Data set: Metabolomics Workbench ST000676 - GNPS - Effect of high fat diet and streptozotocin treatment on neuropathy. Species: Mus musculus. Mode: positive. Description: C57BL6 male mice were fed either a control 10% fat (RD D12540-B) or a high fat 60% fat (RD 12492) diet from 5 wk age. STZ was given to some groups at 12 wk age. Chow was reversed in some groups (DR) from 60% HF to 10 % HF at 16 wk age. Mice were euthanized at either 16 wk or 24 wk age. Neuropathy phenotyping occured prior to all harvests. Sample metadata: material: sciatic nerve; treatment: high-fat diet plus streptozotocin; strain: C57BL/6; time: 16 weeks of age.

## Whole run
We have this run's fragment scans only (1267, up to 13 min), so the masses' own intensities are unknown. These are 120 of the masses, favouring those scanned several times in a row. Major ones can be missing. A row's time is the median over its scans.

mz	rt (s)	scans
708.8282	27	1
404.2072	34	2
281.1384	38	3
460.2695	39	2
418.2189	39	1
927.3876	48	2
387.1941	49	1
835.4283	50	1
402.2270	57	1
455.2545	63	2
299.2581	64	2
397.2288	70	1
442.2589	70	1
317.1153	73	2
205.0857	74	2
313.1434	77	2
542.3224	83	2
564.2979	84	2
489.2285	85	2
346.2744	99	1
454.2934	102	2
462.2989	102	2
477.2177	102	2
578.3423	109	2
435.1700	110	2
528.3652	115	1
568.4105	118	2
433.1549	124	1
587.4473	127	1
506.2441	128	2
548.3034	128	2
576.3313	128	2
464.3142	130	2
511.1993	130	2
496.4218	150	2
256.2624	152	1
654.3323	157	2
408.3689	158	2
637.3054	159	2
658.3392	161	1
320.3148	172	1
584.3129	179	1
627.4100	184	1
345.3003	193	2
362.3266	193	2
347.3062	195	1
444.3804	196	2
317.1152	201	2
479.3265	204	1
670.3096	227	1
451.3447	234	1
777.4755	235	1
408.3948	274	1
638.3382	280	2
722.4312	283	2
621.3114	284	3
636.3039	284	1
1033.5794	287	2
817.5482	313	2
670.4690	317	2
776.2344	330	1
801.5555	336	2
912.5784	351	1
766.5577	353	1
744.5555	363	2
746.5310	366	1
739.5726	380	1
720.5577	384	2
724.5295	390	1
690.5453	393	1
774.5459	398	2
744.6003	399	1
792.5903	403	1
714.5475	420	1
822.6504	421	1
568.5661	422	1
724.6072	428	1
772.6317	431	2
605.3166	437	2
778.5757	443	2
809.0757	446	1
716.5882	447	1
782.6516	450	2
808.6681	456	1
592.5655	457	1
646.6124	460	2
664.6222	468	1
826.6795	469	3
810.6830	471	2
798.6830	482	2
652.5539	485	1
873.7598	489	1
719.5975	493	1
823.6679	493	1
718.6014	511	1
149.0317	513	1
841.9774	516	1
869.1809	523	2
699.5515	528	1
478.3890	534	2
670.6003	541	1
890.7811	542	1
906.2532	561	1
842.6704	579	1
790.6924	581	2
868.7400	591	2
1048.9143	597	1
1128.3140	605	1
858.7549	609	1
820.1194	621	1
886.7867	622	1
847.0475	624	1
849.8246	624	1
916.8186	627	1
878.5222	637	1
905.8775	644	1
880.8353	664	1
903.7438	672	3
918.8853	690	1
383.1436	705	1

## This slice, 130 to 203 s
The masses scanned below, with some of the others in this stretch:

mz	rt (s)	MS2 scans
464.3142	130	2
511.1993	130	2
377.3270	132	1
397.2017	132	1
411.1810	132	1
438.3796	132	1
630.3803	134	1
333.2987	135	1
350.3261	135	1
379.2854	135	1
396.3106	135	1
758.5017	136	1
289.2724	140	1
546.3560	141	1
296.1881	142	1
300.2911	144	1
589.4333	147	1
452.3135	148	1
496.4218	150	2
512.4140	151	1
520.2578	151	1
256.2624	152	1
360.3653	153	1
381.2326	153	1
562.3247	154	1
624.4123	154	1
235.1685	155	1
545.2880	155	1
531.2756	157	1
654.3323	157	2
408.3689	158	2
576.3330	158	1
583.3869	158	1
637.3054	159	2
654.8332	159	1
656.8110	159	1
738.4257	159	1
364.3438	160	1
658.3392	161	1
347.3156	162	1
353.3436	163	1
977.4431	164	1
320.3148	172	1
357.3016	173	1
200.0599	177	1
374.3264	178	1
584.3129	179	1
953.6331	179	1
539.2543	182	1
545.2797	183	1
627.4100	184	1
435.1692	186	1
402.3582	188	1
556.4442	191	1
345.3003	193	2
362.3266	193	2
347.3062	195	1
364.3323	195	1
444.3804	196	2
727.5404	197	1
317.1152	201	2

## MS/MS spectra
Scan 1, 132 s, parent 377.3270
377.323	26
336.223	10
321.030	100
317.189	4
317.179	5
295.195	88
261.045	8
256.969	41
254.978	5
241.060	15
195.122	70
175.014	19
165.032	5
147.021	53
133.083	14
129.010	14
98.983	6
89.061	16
Ion formula probably C21H45O5+.

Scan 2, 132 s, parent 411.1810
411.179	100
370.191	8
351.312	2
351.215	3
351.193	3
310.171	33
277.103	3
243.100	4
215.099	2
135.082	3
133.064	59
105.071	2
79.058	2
Ion formula probably C24H27O6+.
Peak assignments: m/z 411.179 C24H27O6+ (precursor); m/z 277.103 C22H13+; m/z 243.100 C15H15O3+; m/z 133.064 C9H9O+

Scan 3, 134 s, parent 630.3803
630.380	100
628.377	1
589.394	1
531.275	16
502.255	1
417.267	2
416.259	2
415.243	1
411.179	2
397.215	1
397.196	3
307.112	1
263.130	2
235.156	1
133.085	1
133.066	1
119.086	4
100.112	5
Fragments with one fitting formula: 119.086 C9H11+, 100.112 C6H14N+. Formula: undetermined. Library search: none.

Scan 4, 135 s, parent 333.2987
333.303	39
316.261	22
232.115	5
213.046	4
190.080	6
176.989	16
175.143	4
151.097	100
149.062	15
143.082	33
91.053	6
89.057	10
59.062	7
Composition C19H41O4+; not identified further. A better scan would help confirm this.

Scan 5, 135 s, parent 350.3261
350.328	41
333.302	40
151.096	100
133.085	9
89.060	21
[M+NH4]+ of C19H40O4; a weak lead is 2-[2-(2-tridecoxyethoxy)ethoxy]ethanol, CCCCCCCCCCCCCOCCOCCOCCO or something close to it. Class: Organooxygen compounds.
Peak assignments: m/z 350.328 C19H44NO4+ (precursor); m/z 151.096 C6H15O4+

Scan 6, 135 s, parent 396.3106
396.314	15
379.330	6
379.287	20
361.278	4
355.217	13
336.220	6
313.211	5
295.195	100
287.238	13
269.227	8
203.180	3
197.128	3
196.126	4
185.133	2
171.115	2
Composition C23H42NO4+; not identified further. Much of the strong signal is not assigned to this ion.

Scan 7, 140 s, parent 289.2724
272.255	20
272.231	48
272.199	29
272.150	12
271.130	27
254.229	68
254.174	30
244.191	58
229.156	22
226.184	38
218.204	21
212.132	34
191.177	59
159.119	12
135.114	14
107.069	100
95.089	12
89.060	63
Ion formula probably C17H37O3+. A better scan would help confirm this.

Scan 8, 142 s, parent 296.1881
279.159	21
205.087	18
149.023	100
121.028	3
[M+NH4]+ of C16H22O4; a weak lead is Dibutyl phthalate, CCCCOC(=O)c1ccccc1C(=O)OCCCC or something close to it.
Peak assignments: m/z 279.159 C16H23O4+ loss of NH3; m/z 149.023 C8H5O3+

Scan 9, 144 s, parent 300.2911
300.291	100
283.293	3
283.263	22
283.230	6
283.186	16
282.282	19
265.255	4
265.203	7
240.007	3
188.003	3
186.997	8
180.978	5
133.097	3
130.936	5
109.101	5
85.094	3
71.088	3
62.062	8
Composition C18H38NO2+; not identified further.

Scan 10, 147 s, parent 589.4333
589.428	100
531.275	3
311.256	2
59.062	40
Ion formula probably C30H62NaO9+. Another ion of the same compound would help confirm this.

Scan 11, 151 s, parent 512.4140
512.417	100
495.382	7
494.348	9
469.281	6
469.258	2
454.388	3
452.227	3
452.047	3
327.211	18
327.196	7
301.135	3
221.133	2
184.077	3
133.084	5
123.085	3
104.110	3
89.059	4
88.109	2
Ion formula probably C26H58NO8+. A better scan would help confirm this.

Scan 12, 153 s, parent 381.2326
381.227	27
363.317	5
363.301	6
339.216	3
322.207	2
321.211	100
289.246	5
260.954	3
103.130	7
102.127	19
Precursor loses C2H4O2 to 321.211. Fragments with one fitting formula: 102.127 C6H16N+. Formula: undetermined. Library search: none.

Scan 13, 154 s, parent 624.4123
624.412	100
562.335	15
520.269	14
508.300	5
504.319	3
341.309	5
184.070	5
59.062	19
Ion formula probably C31H61NO9P+. What was isolated is the M+2 isotope of that ion.

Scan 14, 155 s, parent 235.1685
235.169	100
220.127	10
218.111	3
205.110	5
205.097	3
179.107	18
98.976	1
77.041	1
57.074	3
[M+H]+ of C15H22O2, probably 3,5-Ditert-butyl-4-hydroxybenzaldehyde, CC(C)(C)c1cc(C=O)cc(C(C)(C)C)c1O.

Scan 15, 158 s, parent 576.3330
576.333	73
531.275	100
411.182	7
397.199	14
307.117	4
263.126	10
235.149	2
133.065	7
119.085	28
Precursor loses C2H7N to 531.275. Fragments with one fitting formula: 119.085 C9H11+. Candidate ion formulas, none certain: C35H46NO6+, score 0.27. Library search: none.

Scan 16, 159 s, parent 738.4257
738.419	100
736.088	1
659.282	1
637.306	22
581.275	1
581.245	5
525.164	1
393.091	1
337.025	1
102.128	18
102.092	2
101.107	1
Fragments with one fitting formula: 102.128 C6H16N+, 102.092 C5H12NO+. Formula: undetermined. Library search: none.

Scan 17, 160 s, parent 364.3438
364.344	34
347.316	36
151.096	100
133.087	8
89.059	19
Likely 2-[2-(2-tetradecoxyethoxy)ethoxy]ethanol, CCCCCCCCCCCCCCOCCOCCOCCO or a close isomer (C20H42O4, [M+NH4]+).
Peak assignments: m/z 364.344 C20H46NO4+ (precursor); m/z 347.316 C20H43O4+ loss of NH3; m/z 151.096 C6H15O4+

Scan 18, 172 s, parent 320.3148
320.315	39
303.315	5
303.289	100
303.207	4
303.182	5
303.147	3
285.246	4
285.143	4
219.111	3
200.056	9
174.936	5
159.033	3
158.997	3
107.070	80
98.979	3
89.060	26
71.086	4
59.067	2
Ion formula probably C18H42NO3+. A better scan would help confirm this.
Ranked candidates for C18H38O3 [M+NH4]+: 2-(2-tetradecoxyethoxy)ethanol, CCCCCCCCCCCCCCOCCOCCO 0.34; none of these 0.66
Peak assignments: m/z 320.315 C18H42NO3+ (precursor); m/z 303.289 C18H39O3+ loss of NH3; m/z 107.070 C4H11O3+

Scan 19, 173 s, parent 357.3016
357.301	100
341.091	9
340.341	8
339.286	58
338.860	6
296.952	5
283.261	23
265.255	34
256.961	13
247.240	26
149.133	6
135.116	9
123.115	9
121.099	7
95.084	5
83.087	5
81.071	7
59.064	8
Composition C21H41O4+; not identified further. A better scan would help confirm this.

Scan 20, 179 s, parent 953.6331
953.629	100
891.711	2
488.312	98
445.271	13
Tentatively the lipid LPE O-18:1 (C23H48NO6P, [2M+Na]+). Another ion of the same compound would help confirm this.

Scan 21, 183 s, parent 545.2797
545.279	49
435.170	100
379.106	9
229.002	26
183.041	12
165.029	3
Candidate ion formulas, none certain: C32H43NaO4P+, score 0.09. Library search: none.

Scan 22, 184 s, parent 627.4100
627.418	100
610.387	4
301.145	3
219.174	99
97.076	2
Candidate ion formulas, none certain: C35H55N4O6+, score 0.13. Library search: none.

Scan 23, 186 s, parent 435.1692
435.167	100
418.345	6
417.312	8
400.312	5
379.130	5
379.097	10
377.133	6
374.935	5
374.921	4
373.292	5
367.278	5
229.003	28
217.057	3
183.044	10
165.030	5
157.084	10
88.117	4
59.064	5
Ion formula probably C19H33O7P2+. A better scan would help confirm this.

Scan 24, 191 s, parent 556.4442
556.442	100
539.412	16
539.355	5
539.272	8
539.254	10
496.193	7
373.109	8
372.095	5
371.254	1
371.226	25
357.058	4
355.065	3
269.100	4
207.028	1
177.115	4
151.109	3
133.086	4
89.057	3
[M+NH4]+ of C28H58O9; a weak lead is Octaethylene glycol monododecyl ether, CCCCCCCCCCCCOCCOCCOCCOCCOCCOCCOCCOCCO or something close to it.

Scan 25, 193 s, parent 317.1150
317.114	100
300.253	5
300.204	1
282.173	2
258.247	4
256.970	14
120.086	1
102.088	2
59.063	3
Ion formula probably C16H22KO4+. Another ion of the same compound would help confirm this.

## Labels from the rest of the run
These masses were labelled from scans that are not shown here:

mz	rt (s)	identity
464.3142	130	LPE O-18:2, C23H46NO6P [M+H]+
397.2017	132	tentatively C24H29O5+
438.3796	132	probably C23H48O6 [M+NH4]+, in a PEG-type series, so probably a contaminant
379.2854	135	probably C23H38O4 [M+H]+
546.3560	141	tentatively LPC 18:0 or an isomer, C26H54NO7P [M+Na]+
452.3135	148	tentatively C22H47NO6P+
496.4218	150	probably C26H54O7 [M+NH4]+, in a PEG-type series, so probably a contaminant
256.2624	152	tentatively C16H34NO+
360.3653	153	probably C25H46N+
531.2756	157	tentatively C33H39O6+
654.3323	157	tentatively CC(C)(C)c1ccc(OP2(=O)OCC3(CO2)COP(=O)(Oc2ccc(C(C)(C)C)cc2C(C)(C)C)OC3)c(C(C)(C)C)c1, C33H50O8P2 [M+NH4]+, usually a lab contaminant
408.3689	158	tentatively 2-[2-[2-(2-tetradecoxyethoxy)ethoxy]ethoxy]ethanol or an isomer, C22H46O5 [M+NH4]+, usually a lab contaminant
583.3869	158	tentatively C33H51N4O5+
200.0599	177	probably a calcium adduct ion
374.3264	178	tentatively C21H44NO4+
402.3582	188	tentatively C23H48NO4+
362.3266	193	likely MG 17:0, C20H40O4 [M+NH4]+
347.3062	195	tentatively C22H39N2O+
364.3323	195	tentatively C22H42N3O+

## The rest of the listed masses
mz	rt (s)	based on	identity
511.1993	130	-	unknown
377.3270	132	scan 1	tentatively C21H45O5+
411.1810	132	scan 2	tentatively C24H27O6+
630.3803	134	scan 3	unknown
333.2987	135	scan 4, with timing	probably [M+H]+ of the molecule that gives 350.3261 (tentatively 2-[2-(2-tridecoxyethoxy)ethoxy]ethanol or an isomer), usually a lab contaminant
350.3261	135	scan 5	tentatively 2-[2-(2-tridecoxyethoxy)ethoxy]ethanol or an isomer, C19H40O4 [M+NH4]+, usually a lab contaminant
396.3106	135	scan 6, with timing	probably [M+NH4]+ of the molecule that gives 379.2854 (C23H38O4)
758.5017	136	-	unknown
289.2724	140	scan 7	tentatively C17H37O3+
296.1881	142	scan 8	tentatively Dibutyl phthalate or an isomer, C16H22O4 [M+NH4]+, usually a lab contaminant
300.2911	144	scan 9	probably C18H38NO2+
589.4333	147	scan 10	tentatively C30H62NaO9+
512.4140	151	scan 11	tentatively C26H58NO8+
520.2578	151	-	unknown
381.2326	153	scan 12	unknown
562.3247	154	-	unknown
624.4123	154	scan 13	perhaps an isotope peak of C31H61NO9P+
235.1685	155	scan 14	likely 3,5-Ditert-butyl-4-hydroxybenzaldehyde, C15H22O2 [M+H]+, usually a lab contaminant
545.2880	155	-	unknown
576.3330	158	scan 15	unknown
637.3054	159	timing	probably [M+H]+ of the molecule that gives 654.3323 (C33H50O8P2), usually a lab contaminant
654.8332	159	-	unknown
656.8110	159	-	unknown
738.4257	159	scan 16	unknown
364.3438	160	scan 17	likely 2-[2-(2-tetradecoxyethoxy)ethoxy]ethanol or an isomer, C20H42O4 [M+NH4]+, usually a lab contaminant
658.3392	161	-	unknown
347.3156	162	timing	probably [M+H]+ of the molecule that gives 364.3438 (likely 2-[2-(2-tetradecoxyethoxy)ethoxy]ethanol or an isomer), usually a lab contaminant
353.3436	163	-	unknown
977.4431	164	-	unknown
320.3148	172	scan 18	tentatively C18H42NO3+
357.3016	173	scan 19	probably C21H41O4+
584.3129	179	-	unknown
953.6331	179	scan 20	tentatively LPE O-18:1, C23H48NO6P [2M+Na]+
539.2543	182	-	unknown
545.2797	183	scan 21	unknown
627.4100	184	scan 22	unknown
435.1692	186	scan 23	tentatively C19H33O7P2+
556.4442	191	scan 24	tentatively Octaethylene glycol monododecyl ether or an isomer, C28H58O9 [M+NH4]+, usually a lab contaminant
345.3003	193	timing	probably [M+H]+ of the molecule that gives 362.3266 (likely MG 17:0)
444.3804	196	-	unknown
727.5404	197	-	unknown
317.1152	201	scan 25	tentatively C16H22KO4+

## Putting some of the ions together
- At 135 s, 2 masses probably come from one molecule, tentatively 2-[2-(2-tridecoxyethoxy)ethoxy]ethanol or an isomer (C19H40O4), usually a lab contaminant: 350.3261 [M+NH4]+ and 333.2987 [M+H]+.
- At 135 s, 2 masses probably come from one molecule, C23H38O4: 379.2854 [M+H]+ and 396.3106 [M+NH4]+.
- At 157 s, 2 masses probably come from one molecule, tentatively CC(C)(C)c1ccc(OP2(=O)OCC3(CO2)COP(=O)(Oc2ccc(C(C)(C)C)cc2C(C)(C)C)OC3)c(C(C)(C)C)c1 (C33H50O8P2), usually a lab contaminant: 654.3323 [M+NH4]+ and 637.3054 [M+H]+.
- At 160 s, 2 masses probably come from one molecule, likely 2-[2-(2-tetradecoxyethoxy)ethoxy]ethanol or an isomer (C20H42O4), usually a lab contaminant: 364.3438 [M+NH4]+ and 347.3156 [M+H]+.
- At 193 s, 2 masses probably come from one molecule, likely MG 17:0 (C20H40O4): 362.3266 [M+NH4]+ and 345.3003 [M+H]+.